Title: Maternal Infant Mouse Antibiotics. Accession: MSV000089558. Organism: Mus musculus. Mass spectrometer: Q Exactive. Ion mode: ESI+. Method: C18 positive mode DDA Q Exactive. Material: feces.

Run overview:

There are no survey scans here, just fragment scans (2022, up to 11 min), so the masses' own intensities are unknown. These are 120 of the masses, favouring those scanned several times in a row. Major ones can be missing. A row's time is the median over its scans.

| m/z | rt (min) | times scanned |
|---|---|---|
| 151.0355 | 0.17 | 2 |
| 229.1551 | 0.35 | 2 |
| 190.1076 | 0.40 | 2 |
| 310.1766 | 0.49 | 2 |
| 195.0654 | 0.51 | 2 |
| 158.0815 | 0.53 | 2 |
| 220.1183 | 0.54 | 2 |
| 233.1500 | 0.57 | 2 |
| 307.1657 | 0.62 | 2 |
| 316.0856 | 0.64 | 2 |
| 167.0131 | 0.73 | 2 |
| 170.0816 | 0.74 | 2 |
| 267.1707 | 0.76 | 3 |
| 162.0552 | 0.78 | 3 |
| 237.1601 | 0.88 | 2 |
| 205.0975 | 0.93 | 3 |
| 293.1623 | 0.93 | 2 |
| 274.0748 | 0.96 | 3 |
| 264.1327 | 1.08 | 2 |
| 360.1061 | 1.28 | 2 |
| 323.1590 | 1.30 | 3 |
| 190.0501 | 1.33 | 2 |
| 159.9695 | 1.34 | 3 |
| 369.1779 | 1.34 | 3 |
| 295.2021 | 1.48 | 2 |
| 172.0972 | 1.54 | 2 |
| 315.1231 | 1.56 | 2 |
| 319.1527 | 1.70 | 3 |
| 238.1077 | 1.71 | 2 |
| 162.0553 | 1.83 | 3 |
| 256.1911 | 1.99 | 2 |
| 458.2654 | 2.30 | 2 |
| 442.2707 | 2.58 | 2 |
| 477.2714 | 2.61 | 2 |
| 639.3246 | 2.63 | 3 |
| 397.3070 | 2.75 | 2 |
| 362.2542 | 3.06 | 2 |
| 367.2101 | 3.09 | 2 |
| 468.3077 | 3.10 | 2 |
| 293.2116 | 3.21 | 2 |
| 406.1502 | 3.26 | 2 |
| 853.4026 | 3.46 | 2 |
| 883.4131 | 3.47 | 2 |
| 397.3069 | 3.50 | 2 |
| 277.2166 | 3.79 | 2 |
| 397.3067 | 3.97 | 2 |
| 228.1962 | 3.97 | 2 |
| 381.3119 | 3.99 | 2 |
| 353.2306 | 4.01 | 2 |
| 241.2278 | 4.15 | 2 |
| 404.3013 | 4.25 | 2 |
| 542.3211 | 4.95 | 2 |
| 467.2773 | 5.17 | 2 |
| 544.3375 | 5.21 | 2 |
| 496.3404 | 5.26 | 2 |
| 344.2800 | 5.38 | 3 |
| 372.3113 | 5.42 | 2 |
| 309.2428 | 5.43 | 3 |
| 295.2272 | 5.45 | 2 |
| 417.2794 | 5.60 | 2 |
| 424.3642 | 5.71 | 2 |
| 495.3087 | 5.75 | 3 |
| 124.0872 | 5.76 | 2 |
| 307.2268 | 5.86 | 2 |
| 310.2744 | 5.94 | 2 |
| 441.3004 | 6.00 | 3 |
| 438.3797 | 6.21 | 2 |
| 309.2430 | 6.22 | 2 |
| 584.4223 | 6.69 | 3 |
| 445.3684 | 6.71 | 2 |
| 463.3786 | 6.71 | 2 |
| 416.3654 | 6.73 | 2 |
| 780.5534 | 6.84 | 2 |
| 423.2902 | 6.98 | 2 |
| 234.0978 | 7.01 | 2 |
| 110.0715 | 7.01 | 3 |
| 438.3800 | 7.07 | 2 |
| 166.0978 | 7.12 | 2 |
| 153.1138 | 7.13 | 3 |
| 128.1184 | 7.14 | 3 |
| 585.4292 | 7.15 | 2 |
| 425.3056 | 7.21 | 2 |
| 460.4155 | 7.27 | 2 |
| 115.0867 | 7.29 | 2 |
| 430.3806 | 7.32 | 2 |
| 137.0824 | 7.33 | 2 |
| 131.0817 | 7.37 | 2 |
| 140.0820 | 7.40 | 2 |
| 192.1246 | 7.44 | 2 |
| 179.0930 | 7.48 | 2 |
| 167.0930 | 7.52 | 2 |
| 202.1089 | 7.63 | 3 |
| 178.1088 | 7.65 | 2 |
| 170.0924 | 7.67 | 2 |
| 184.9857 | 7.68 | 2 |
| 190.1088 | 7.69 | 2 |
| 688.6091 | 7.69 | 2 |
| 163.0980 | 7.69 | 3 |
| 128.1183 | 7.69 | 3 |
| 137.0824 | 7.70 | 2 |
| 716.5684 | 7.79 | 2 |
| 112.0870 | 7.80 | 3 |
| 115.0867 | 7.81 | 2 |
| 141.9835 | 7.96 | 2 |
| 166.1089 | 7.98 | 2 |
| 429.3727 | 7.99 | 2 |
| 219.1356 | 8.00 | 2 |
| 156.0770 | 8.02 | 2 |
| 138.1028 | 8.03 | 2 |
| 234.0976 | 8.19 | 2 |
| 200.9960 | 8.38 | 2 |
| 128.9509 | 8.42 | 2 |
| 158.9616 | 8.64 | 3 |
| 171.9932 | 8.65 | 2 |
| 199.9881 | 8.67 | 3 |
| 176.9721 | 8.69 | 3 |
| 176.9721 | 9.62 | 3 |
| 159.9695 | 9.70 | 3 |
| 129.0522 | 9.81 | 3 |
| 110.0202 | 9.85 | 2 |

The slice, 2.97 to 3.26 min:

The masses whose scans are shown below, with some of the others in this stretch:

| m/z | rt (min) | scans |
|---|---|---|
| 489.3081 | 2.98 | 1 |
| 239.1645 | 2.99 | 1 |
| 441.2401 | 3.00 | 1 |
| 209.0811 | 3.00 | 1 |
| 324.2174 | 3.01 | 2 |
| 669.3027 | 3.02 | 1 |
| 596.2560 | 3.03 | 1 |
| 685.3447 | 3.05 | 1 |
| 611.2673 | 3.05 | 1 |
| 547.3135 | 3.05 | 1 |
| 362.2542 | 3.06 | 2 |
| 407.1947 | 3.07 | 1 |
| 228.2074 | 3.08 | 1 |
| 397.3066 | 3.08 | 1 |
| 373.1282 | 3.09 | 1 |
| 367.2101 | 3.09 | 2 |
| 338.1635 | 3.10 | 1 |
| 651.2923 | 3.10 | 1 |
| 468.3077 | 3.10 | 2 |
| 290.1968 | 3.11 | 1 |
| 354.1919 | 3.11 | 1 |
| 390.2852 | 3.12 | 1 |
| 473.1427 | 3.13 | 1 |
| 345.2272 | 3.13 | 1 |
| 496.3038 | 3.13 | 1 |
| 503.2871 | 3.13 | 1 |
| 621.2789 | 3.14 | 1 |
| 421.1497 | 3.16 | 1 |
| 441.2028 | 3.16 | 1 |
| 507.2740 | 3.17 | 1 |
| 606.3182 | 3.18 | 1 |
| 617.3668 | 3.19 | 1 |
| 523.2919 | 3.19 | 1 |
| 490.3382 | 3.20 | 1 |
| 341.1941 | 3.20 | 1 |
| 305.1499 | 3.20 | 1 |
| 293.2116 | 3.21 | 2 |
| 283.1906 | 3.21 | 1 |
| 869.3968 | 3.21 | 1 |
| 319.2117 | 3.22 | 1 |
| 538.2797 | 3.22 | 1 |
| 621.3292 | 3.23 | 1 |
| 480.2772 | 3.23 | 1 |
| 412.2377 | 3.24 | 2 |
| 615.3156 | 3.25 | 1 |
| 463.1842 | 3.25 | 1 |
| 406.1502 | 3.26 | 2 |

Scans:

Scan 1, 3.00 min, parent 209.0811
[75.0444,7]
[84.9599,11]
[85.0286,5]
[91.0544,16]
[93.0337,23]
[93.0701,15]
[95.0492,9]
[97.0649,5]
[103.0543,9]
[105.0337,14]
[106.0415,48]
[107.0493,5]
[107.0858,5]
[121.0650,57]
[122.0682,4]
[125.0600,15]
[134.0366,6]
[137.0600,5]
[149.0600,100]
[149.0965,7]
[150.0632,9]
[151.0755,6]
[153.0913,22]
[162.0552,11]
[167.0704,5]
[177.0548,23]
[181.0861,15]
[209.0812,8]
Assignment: The ion is C11H13O4+.
Peaks:
- 209.0812 C11H13O4+ precursor
- 181.0861 C10H13O3+ loss of CO
- 177.0548 C10H9O3+ loss of CH4O
- 167.0704 C9H11O3+ loss of C2H2O
- 153.0913 C9H13O2+ loss of C2O2
- 151.0755 C9H11O2+ loss of C2H2O2
- 149.0600 C9H9O2+ loss of C2H4O2
- 137.0600 C8H9O2+ loss of C3H4O2
- 125.0600 C7H9O2+ loss of C4H4O2
- 121.0650 C8H9O+ loss of C3H4O3
- 107.0858 C8H11+
- 107.0493 C7H7O+
- 106.0415 C7H6O+•
- 105.0337 C7H5O+
- 103.0543 C8H7+
- 97.0649 C6H9O+
- 95.0492 C6H7O+
- 93.0701 C7H9+
- 93.0337 C6H5O+
- 91.0544 C7H7+
- 85.0286 C4H5O2+
- 75.0444 C3H7O2+

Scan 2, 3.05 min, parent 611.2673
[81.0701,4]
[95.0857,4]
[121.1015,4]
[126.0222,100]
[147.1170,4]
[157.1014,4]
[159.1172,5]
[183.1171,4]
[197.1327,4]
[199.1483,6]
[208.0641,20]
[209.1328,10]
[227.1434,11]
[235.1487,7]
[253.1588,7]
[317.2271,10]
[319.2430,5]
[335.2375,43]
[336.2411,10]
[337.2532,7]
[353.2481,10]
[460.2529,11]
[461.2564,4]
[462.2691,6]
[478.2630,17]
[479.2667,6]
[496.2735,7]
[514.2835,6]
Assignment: Likely formula C26H43NO10S2 ([M+NH4]+, ion C26H47N2O10S2+).
Peaks:
- 514.2835 C26H44NO7S+ loss of H3NO3S
- 462.2691 C22H40NO9+
- 319.2430 C24H31+
- 227.1434 C16H19O+
- 208.0641 C7H14NO4S+
- 199.1483 C15H19+
- 183.1171 C14H15+
- 159.1172 C12H15+
- 157.1014 C12H13+
- 126.0222 C2H8NO3S+
- 95.0857 C7H11+
- 81.0701 C6H9+

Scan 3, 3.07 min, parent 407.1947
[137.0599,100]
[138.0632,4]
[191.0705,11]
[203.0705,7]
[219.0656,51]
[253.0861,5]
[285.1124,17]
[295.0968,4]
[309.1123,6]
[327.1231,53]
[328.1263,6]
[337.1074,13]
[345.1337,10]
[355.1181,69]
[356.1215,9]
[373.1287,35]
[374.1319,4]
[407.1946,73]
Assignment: Likely formula C22H28N2O4 ([M+Na]+, ion C22H28N2NaO4+). This ion alone may not settle the call.
Peaks:
- 407.1946 C22H28N2NaO4+ precursor
- 309.1123 C19H17O4+
- 285.1124 C17H17O4+
- 253.0861 C16H13O3+
- 219.0656 C12H11O4+
- 203.0705 C12H11O3+
- 191.0705 C11H11O3+
- 137.0599 C8H9O2+

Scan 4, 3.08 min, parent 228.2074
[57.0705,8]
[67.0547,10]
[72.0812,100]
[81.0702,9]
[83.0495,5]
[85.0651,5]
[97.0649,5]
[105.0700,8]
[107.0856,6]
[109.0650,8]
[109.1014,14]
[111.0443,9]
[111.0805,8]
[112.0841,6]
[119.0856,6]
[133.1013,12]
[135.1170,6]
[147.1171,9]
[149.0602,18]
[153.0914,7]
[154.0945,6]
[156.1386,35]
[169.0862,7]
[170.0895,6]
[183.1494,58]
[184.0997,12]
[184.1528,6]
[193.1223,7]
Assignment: Best ion formula, uncertain: C12H26N3O+. A better scan would help confirm this.
Peaks:
- 183.1494 C10H19N2O+ loss of C2H7N
- 156.1386 C9H18NO+ loss of C3H8N2
- 135.1170 C10H15+
- 119.0856 C9H11+
- 111.0805 C7H11O+
- 109.1014 C8H13+
- 109.0650 C7H9O+
- 107.0856 C8H11+
- 105.0700 C8H9+
- 97.0649 C6H9O+
- 85.0651 C5H9O+
- 83.0495 C5H7O+
- 81.0702 C6H9+
- 72.0812 C4H10N+
- 67.0547 C5H7+
- 57.0705 C4H9+

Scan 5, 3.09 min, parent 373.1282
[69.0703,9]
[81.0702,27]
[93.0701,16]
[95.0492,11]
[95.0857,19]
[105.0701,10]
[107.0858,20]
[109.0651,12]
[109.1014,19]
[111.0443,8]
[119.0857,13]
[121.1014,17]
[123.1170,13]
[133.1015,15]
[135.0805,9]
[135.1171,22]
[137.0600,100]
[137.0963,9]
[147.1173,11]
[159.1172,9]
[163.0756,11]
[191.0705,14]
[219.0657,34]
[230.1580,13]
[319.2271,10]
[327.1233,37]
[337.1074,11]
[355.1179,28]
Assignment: Likely formula C20H20O7 ([M+H]+, ion C20H21O7+).
Peaks:
- 355.1179 C20H19O6+ loss of H2O
- 337.1074 C20H17O5+ loss of 2 H2O
- 327.1233 C19H19O5+ loss of CH2O2
- 219.0657 C12H11O4+
- 191.0705 C11H11O3+
- 163.0756 C10H11O2+
- 159.1172 C12H15+
- 147.1173 C11H15+
- 137.0963 C9H13O+
- 137.0600 C8H9O2+
- 135.1171 C10H15+
- 135.0805 C9H11O+
- 133.1015 C10H13+
- 123.1170 C9H15+
- 119.0857 C9H11+
- 111.0443 C6H7O2+
- 109.1014 C8H13+
- 109.0651 C7H9O+
- 107.0858 C8H11+
- 105.0701 C8H9+
- 95.0857 C7H11+
- 95.0492 C6H7O+
- 93.0701 C7H9+
- 81.0702 C6H9+
- 69.0703 C5H9+

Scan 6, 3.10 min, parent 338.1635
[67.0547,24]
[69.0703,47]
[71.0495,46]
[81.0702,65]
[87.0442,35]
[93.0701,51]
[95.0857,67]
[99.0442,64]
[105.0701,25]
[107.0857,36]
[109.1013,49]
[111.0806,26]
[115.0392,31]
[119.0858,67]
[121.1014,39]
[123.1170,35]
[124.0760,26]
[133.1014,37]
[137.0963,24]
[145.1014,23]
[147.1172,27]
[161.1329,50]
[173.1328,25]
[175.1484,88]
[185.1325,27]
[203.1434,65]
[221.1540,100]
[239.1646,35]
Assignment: Best ion formula, uncertain: C14H28NO6S+. This spectrum alone may not be enough to confirm it.
Chance of each structure for C14H27NO6S [M+H]+:
- 0.10 O=C(O)CCCCCCCCCCC(=O)NCCS(=O)(=O)O (in silico)
- 0.90 other
Peaks:
- 239.1646 C14H23O3+
- 185.1325 C14H17+
- 175.1484 C13H19+
- 173.1328 C13H17+
- 161.1329 C12H17+
- 147.1172 C11H15+
- 145.1014 C11H13+
- 137.0963 C9H13O+
- 133.1014 C10H13+
- 124.0760 C7H10NO+
- 123.1170 C9H15+
- 119.0858 C9H11+
- 115.0392 C5H7O3+
- 111.0806 C7H11O+
- 109.1013 C8H13+
- 107.0857 C8H11+
- 105.0701 C8H9+
- 99.0442 C5H7O2+
- 95.0857 C7H11+
- 93.0701 C7H9+
- 87.0442 C4H7O2+
- 81.0702 C6H9+
- 71.0495 C4H7O+
- 69.0703 C5H9+
- 67.0547 C5H7+

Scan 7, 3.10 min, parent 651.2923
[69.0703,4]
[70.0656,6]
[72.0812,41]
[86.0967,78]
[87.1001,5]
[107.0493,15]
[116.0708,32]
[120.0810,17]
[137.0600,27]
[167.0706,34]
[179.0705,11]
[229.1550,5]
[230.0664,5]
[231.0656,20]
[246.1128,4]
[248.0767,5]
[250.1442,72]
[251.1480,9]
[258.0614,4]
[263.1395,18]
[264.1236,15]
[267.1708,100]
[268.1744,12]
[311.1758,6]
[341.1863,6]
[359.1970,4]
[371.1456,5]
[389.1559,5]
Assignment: Best ion formula, uncertain: C35H43N2O10+. This ion alone may not settle the call.
Peaks:
- 389.1559 C16H25N2O9+
- 371.1456 C16H23N2O8+
- 341.1863 C20H25N2O3+
- 311.1758 C19H23N2O2+
- 267.1708 C14H23N2O3+
- 264.1236 C14H18NO4+
- 263.1395 C14H19N2O3+
- 258.0614 C10H12NO7+
- 250.1442 C14H20NO3+
- 248.0767 C9H14NO7+
- 231.0656 C13H11O4+
- 230.0664 C9H12NO6+
- 229.1550 C11H21N2O3+
- 179.0705 C10H11O3+
- 167.0706 C9H11O3+
- 137.0600 C8H9O2+
- 120.0810 C8H10N+
- 116.0708 C5H10NO2+
- 107.0493 C7H7O+
- 86.0967 C5H12N+
- 72.0812 C4H10N+
- 70.0656 C4H8N+

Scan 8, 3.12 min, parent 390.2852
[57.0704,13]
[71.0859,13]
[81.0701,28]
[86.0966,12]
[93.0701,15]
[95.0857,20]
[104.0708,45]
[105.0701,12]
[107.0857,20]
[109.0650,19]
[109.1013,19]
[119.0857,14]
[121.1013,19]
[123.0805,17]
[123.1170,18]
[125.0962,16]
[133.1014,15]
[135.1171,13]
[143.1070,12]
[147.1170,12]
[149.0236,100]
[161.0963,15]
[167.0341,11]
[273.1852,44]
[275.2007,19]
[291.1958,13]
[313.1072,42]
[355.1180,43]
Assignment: Best ion formula, uncertain: C20H40NO6+. A better scan would help confirm this.
Peaks:
- 291.1958 C18H27O3+
- 275.2007 C18H27O2+
- 273.1852 C18H25O2+
- 167.0341 C8H7O4+
- 161.0963 C11H13O+
- 149.0236 C8H5O3+
- 147.1170 C11H15+
- 143.1070 C8H15O2+
- 135.1171 C10H15+
- 133.1014 C10H13+
- 125.0962 C8H13O+
- 123.1170 C9H15+
- 123.0805 C8H11O+
- 119.0857 C9H11+
- 109.1013 C8H13+
- 109.0650 C7H9O+
- 107.0857 C8H11+
- 105.0701 C8H9+
- 95.0857 C7H11+
- 93.0701 C7H9+
- 81.0701 C6H9+
- 71.0859 C5H11+
- 57.0704 C4H9+

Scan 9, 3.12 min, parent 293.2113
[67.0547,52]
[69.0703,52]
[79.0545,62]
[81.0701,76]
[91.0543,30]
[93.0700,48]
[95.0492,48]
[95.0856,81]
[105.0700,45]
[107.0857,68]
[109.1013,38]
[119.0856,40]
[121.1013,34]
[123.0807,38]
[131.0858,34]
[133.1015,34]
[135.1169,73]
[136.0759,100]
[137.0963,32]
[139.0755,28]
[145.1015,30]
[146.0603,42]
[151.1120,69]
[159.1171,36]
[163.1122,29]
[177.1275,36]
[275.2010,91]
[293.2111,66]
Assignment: Likely formula C18H28O3 ([M+H]+, ion C18H29O3+).
Peaks:
- 293.2111 C18H29O3+ precursor
- 275.2010 C18H27O2+ loss of H2O
- 177.1275 C12H17O+
- 163.1122 C11H15O+
- 159.1171 C12H15+
- 151.1120 C10H15O+
- 145.1015 C11H13+
- 139.0755 C8H11O2+
- 137.0963 C9H13O+
- 135.1169 C10H15+
- 133.1015 C10H13+
- 131.0858 C10H11+
- 123.0807 C8H11O+
- 119.0856 C9H11+
- 109.1013 C8H13+
- 107.0857 C8H11+
- 105.0700 C8H9+
- 95.0856 C7H11+
- 95.0492 C6H7O+
- 93.0700 C7H9+
- 91.0543 C7H7+
- 81.0701 C6H9+
- 79.0545 C6H7+
- 69.0703 C5H9+
- 67.0547 C5H7+

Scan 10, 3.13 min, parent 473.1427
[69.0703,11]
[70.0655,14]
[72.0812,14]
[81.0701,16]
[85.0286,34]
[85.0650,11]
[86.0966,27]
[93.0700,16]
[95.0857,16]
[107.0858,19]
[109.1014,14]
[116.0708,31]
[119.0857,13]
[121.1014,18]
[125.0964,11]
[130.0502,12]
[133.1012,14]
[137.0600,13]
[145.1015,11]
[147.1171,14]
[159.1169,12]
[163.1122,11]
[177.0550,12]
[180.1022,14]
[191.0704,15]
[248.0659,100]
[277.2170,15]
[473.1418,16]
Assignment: By mass alone: 163.1122 C11H15O+, 159.1169 C12H15+, 147.1171 C11H15+, 145.1015 C11H13+, 137.0600 C8H9O2+, 133.1012 C10H13+, 130.0502 C5H8NO3+, 125.0964 C8H13O+, 119.0857 C9H11+, 116.0708 C5H10NO2+, 109.1014 C8H13+, 107.0858 C8H11+, 95.0857 C7H11+, 93.0700 C7H9+, 86.0966 C5H12N+, 85.0650 C5H9O+, 85.0286 C4H5O2+, 81.0701 C6H9+, 72.0812 C4H10N+, 70.0655 C4H8N+, 69.0703 C5H9+. Formula: undetermined. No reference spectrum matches.

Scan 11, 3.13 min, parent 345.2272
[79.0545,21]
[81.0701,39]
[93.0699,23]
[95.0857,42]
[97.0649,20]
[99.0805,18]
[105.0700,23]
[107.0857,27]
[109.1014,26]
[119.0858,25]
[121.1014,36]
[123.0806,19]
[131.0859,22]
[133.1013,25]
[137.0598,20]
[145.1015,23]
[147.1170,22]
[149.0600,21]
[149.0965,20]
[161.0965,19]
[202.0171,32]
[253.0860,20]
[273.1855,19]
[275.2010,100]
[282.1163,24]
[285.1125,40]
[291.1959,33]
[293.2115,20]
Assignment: Likely formula C18H32O6 ([M+H]+, ion C18H33O6+).
Chance of each structure for C18H32O6 [M+H]+:
- 0.08 FA 18:2+4O, CCC(O)C1CC(O)C(C=CC(O)CCCCCCCC(=O)O)O1
- 0.04 delta14-10-PhytoF, CCC(O)C=CC1OC(C(O)CCCCCCCC(=O)O)CC1O
- 0.88 other
Peaks:
- 291.1959 C18H27O3+ loss of 3 H2O
- 273.1855 C18H25O2+
- 161.0965 C11H13O+
- 149.0965 C10H13O+
- 149.0600 C9H9O2+
- 147.1170 C11H15+
- 145.1015 C11H13+
- 137.0598 C8H9O2+
- 133.1013 C10H13+
- 131.0859 C10H11+
- 123.0806 C8H11O+
- 119.0858 C9H11+
- 109.1014 C8H13+
- 107.0857 C8H11+
- 105.0700 C8H9+
- 99.0805 C6H11O+
- 97.0649 C6H9O+
- 95.0857 C7H11+
- 93.0699 C7H9+
- 81.0701 C6H9+
- 79.0545 C6H7+

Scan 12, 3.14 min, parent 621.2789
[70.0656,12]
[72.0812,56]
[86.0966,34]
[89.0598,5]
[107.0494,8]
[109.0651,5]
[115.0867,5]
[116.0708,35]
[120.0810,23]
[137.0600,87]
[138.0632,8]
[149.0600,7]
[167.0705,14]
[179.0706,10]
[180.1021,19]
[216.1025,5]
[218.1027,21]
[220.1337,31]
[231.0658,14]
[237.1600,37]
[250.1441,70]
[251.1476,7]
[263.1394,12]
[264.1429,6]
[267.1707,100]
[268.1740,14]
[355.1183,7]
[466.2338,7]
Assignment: By mass alone: 167.0705 C9H11O3+, 137.0600 C8H9O2+, 120.0810 C8H10N+, 116.0708 C5H10NO2+, 115.0867 C5H11N2O+, 107.0494 C7H7O+, 89.0598 C4H9O2+, 86.0966 C5H12N+, 72.0812 C4H10N+, 70.0656 C4H8N+. Formula: undetermined. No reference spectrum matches.

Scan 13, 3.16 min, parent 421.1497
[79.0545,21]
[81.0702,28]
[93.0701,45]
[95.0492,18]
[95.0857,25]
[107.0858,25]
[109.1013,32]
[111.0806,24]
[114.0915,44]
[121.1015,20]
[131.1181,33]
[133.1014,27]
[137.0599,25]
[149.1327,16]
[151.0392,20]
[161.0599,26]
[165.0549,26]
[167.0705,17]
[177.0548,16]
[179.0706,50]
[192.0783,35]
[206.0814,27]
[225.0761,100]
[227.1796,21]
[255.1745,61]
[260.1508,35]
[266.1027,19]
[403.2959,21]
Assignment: By mass alone: 167.0705 C9H11O3+, 149.1327 C11H17+, 137.0599 C8H9O2+, 133.1014 C10H13+, 131.1181 C6H15N2O+, 114.0915 C6H12NO+, 111.0806 C7H11O+, 109.1013 C8H13+, 107.0858 C8H11+, 95.0857 C7H11+, 95.0492 C6H7O+, 93.0701 C7H9+, 81.0702 C6H9+, 79.0545 C6H7+. Formula: undetermined. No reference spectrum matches.

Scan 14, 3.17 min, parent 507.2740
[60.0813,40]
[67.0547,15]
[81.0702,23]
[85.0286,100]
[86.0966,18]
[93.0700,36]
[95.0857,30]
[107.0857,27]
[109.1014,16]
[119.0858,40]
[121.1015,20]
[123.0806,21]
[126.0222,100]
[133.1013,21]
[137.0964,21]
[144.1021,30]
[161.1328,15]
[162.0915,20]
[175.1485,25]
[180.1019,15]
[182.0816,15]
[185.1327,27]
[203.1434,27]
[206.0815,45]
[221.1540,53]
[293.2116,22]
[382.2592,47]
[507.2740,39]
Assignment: Likely formula C23H42N2O8S ([M+H]+, ion C23H43N2O8S+).
Chance of each structure for C23H42N2O8S [M+H]+:
- 0.11 C[N+](C)(C)CC(CC(=O)[O-])OC(=O)CCCCCCCC=CCCCC(=O)NCCS(=O)(=O)O (in silico)
- 0.89 other
Peaks:
- 507.2740 C23H43N2O8S+ precursor
- 382.2592 C21H36NO5+
- 293.2116 C18H29O3+
- 221.1540 C14H21O2+
- 206.0815 C11H12NO3+
- 203.1434 C14H19O+
- 185.1327 C14H17+
- 182.0816 C9H12NO3+
- 180.1019 C10H14NO2+
- 175.1485 C13H19+
- 162.0915 C10H12NO+
- 161.1328 C12H17+
- 144.1021 C7H14NO2+
- 137.0964 C9H13O+
- 133.1013 C10H13+
- 126.0222 C2H8NO3S+
- 123.0806 C8H11O+
- 119.0858 C9H11+
- 109.1014 C8H13+
- 107.0857 C8H11+
- 95.0857 C7H11+
- 93.0700 C7H9+
- 86.0966 C5H12N+
- 85.0286 C4H5O2+
- 81.0702 C6H9+
- 67.0547 C5H7+
- 60.0813 C3H10N+

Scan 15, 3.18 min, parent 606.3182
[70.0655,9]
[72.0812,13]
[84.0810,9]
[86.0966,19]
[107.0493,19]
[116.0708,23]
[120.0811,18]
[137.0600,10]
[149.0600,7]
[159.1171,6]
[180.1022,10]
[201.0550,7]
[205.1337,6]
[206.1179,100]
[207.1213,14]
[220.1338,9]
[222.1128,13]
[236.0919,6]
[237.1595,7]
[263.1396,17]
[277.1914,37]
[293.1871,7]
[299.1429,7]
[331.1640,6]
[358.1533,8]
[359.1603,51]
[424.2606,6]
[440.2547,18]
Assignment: Best ion formula, uncertain: C34H44N3O7+.
Chance of each structure for C34H43N3O7 [M+H]+:
- 0.06 O=C(CCc1ccc(O)cc1)NCCCCN(CCCNC(=O)CCc1ccc(O)cc1)C(=O)CCc1ccc(O)c(O)c1 (in silico)
- 0.04 O=C(CCc1ccc(O)c(O)c1)NCCCCN(CCCNC(=O)CCc1ccc(O)cc1)C(=O)CCc1ccc(O)cc1 (in silico)
- 0.90 other
Peaks:
- 440.2547 C25H34N3O4+
- 424.2606 C25H34N3O3+
- 359.1603 C19H23N2O5+
- 299.1429 C22H19O+
- 293.1871 C16H25N2O3+
- 277.1914 C16H25N2O2+
- 263.1396 C14H19N2O3+
- 237.1595 C13H21N2O2+
- 236.0919 C12H14NO4+
- 222.1128 C12H16NO3+
- 220.1338 C13H18NO2+
- 206.1179 C12H16NO2+
- 205.1337 C12H17N2O+
- 201.0550 C12H9O3+
- 180.1022 C10H14NO2+
- 159.1171 C12H15+
- 149.0600 C9H9O2+
- 137.0600 C8H9O2+
- 120.0811 C8H10N+
- 116.0708 C5H10NO2+
- 107.0493 C7H7O+
- 86.0966 C5H12N+
- 84.0810 C5H10N+
- 72.0812 C4H10N+
- 70.0655 C4H8N+

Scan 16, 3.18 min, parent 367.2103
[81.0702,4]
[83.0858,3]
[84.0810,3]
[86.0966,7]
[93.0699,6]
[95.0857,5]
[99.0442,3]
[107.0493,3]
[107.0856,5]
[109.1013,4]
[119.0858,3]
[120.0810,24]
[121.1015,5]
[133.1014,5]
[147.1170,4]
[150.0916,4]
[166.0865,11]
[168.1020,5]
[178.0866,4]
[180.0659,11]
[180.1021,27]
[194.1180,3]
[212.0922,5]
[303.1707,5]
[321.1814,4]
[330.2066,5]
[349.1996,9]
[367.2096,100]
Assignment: Elutes with scan 11, and together they fit one molecule, C18H32O6, as [M+H]+ there and [M+Na]+ here. Without that clue: Mass differences fit H2O to 349.1996. By mass alone: 166.0865 C9H12NO2+, 150.0916 C9H12NO+, 147.1170 C11H15+, 133.1014 C10H13+, 120.0810 C8H10N+, 119.0858 C9H11+, 109.1013 C8H13+, 107.0856 C8H11+, 107.0493 C7H7O+, 99.0442 C5H7O2+, 95.0857 C7H11+, 93.0699 C7H9+, 86.0966 C5H12N+, 84.0810 C5H10N+, 83.0858 C6H11+, 81.0702 C6H9+. Formula: undetermined. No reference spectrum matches.

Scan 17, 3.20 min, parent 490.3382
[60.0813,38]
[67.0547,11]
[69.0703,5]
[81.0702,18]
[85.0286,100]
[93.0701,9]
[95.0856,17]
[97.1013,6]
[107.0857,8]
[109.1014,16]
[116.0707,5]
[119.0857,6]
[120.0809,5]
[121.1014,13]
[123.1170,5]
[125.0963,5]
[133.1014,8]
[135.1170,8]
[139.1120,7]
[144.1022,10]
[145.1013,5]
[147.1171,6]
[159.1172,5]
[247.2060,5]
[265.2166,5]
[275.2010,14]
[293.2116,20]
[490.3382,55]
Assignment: Tentatively the lipid CAR 18:1;O4 (C25H47NO8, [M+H]+).
Peaks:
- 490.3382 C25H48NO8+ precursor
- 265.2166 C17H29O2+
- 247.2060 C17H27O+
- 159.1172 C12H15+
- 147.1171 C11H15+
- 145.1013 C11H13+
- 144.1022 C7H14NO2+
- 139.1120 C9H15O+
- 135.1170 C10H15+
- 133.1014 C10H13+
- 125.0963 C8H13O+
- 123.1170 C9H15+
- 120.0809 C8H10N+
- 119.0857 C9H11+
- 116.0707 C5H10NO2+
- 109.1014 C8H13+
- 107.0857 C8H11+
- 97.1013 C7H13+
- 95.0856 C7H11+
- 93.0701 C7H9+
- 85.0286 C4H5O2+
- 81.0702 C6H9+
- 69.0703 C5H9+
- 67.0547 C5H7+
- 60.0813 C3H10N+

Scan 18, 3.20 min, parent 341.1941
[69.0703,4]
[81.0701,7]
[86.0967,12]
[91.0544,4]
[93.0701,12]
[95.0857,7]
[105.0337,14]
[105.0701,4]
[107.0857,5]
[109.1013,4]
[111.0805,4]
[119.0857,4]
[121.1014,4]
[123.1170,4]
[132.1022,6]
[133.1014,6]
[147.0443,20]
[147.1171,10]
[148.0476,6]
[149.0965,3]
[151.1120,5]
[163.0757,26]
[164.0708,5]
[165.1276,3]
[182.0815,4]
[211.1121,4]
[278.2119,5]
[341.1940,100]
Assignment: By mass alone: 165.1276 C11H17O+, 151.1120 C10H15O+, 149.0965 C10H13O+, 147.1171 C11H15+, 133.1014 C10H13+, 132.1022 C6H14NO2+, 123.1170 C9H15+, 119.0857 C9H11+, 111.0805 C7H11O+, 109.1013 C8H13+, 107.0857 C8H11+, 105.0701 C8H9+, 95.0857 C7H11+, 93.0701 C7H9+, 91.0544 C7H7+, 86.0967 C5H12N+, 81.0701 C6H9+, 69.0703 C5H9+. Formula: undetermined. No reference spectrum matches.

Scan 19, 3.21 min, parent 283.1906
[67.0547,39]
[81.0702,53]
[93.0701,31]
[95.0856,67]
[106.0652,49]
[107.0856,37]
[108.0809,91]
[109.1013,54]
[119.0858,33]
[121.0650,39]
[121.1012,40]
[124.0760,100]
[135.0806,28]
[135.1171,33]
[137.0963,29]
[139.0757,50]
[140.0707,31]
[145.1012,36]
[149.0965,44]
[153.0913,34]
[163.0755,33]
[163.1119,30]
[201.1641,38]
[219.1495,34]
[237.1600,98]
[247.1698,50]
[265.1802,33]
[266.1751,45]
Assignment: Best ion formula, uncertain: C16H27O4+.
Peaks:
- 265.1802 C16H25O3+ loss of H2O
- 247.1698 C16H23O2+ loss of 2 H2O
- 201.1641 C15H21+
- 163.1119 C11H15O+
- 153.0913 C9H13O2+
- 149.0965 C10H13O+
- 145.1012 C11H13+
- 139.0757 C8H11O2+
- 137.0963 C9H13O+
- 135.1171 C10H15+
- 135.0806 C9H11O+
- 121.0650 C8H9O+
- 119.0858 C9H11+
- 109.1013 C8H13+
- 107.0856 C8H11+
- 95.0856 C7H11+
- 93.0701 C7H9+
- 81.0702 C6H9+
- 67.0547 C5H7+

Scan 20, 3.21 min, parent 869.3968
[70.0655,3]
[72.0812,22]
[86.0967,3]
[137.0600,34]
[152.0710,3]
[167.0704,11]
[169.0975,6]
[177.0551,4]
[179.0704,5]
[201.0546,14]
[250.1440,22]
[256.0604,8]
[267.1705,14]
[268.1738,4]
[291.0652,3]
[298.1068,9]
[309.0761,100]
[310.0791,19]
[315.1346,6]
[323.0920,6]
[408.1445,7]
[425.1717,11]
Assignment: By mass alone: 169.0975 C8H13N2O2+, 137.0600 C8H9O2+, 72.0812 C4H10N+. Formula: undetermined. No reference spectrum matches.

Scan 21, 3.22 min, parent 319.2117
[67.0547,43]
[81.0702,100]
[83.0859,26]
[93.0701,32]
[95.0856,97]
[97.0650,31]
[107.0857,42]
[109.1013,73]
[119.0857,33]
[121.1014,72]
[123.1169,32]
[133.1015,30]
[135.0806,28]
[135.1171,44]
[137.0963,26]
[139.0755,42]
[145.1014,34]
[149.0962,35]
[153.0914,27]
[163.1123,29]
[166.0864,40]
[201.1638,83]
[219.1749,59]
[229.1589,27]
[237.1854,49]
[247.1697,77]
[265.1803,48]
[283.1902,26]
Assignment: Likely formula C16H30O6 ([M+H]+, ion C16H31O6+). Class: Fatty Acyls.
Chance of each structure for C16H30O6 [M+H]+:
- 0.23 7,8-dihydroxyhexadecanedioic acid, O=C(O)CCCCCCCC(O)C(O)CCCCCC(=O)O
- 0.77 other
Peaks:
- 283.1902 C16H27O4+ loss of 2 H2O
- 265.1803 C16H25O3+ loss of 3 H2O
- 247.1697 C16H23O2+
- 237.1854 C15H25O2+
- 229.1589 C16H21O+
- 219.1749 C15H23O+
- 201.1638 C15H21+
- 163.1123 C11H15O+
- 153.0914 C9H13O2+
- 149.0962 C10H13O+
- 145.1014 C11H13+
- 139.0755 C8H11O2+
- 137.0963 C9H13O+
- 135.1171 C10H15+
- 135.0806 C9H11O+
- 133.1015 C10H13+
- 123.1169 C9H15+
- 119.0857 C9H11+
- 109.1013 C8H13+
- 107.0857 C8H11+
- 97.0650 C6H9O+
- 95.0856 C7H11+
- 93.0701 C7H9+
- 83.0859 C6H11+
- 81.0702 C6H9+
- 67.0547 C5H7+

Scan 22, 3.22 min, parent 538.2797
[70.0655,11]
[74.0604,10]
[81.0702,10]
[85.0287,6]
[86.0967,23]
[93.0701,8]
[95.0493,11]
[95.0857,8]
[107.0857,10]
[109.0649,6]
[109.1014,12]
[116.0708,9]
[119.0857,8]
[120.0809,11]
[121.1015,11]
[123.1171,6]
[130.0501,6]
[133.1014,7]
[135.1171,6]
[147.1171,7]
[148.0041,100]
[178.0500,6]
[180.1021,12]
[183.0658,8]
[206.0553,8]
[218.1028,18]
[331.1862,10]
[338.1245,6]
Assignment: [M+Na]+ of C26H45NO7S; a weak lead is Taurocholic acid, CC(CCC(=O)NCCS(=O)(=O)O)C1CCC2C3C(O)CC4CC(O)CCC4(C)C3CC(O)C12C or something close to it. This ion alone may not settle the call.
Peaks:
- 338.1245 C11H25NNaO7S+
- 218.1028 C9H16NO5+
- 183.0658 C9H11O4+
- 180.1021 C10H14NO2+
- 178.0500 C9H8NO3+
- 147.1171 C11H15+
- 135.1171 C10H15+
- 133.1014 C10H13+
- 130.0501 C5H8NO3+
- 123.1171 C9H15+
- 120.0809 C8H10N+
- 119.0857 C9H11+
- 116.0708 C5H10NO2+
- 109.1014 C8H13+
- 109.0649 C7H9O+
- 107.0857 C8H11+
- 95.0857 C7H11+
- 95.0493 C6H7O+
- 93.0701 C7H9+
- 86.0967 C5H12N+
- 85.0287 C4H5O2+
- 81.0702 C6H9+
- 74.0604 C3H8NO+
- 70.0655 C4H8N+

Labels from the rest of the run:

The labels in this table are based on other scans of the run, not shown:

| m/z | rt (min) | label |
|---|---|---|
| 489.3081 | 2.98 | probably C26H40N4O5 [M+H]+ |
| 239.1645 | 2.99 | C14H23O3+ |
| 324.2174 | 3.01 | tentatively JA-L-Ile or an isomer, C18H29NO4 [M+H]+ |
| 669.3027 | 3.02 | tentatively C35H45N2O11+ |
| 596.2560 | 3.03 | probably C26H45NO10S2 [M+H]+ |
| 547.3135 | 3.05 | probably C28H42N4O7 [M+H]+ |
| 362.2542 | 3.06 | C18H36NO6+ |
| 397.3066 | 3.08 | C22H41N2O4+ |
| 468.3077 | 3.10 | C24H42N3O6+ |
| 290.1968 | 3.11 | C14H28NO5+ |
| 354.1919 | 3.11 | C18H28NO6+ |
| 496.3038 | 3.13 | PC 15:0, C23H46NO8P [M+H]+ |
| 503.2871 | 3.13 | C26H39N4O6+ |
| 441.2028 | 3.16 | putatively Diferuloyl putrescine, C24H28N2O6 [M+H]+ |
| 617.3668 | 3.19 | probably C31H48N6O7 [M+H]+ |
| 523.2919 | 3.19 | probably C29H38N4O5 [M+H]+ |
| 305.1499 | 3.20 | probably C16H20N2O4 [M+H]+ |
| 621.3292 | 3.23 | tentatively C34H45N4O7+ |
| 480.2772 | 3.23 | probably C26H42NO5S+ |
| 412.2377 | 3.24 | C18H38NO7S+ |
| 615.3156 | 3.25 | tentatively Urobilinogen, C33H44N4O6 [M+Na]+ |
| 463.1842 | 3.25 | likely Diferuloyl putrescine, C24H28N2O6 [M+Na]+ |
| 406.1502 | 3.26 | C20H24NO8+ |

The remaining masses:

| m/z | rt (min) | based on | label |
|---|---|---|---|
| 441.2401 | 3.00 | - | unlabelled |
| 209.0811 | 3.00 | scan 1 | C11H13O4+ |
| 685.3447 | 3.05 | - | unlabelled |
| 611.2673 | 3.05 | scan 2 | probably C26H43NO10S2 [M+NH4]+ |
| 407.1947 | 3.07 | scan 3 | probably C22H28N2O4 [M+Na]+ |
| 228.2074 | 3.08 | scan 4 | tentatively C12H26N3O+ |
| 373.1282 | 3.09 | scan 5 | probably C20H20O7 [M+H]+ |
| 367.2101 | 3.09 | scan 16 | unlabelled |
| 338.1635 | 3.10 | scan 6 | tentatively C14H28NO6S+ |
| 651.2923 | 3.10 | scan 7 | tentatively C35H43N2O10+ |
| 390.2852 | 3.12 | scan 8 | tentatively C20H40NO6+ |
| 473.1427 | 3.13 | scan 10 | unlabelled |
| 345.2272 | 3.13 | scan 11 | probably C18H32O6 [M+H]+ |
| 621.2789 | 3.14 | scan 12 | unlabelled |
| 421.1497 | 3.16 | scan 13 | unlabelled |
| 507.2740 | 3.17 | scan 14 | probably C23H42N2O8S [M+H]+ |
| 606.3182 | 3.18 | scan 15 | tentatively C34H44N3O7+ |
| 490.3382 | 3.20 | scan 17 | tentatively CAR 18:1;O4, C25H47NO8 [M+H]+ |
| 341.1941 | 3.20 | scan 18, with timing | probably [M+Na]+ of the molecule that gives 319.2117 (C16H30O6) |
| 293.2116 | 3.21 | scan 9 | probably C18H28O3 [M+H]+ |
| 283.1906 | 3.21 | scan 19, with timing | probably [M+H-2H2O]+ of the molecule that gives 319.2117 (C16H30O6) |
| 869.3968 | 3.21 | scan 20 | unlabelled |
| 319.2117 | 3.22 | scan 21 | probably C16H30O6 [M+H]+ |
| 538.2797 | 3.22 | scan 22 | tentatively Taurocholic acid or an isomer, C26H45NO7S [M+Na]+ |

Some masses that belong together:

- At 3.22 min, 3 masses probably come from one molecule, C16H30O6: 319.2117 [M+H]+, 341.1941 [M+Na]+ and 283.1906 [M+H-2H2O]+.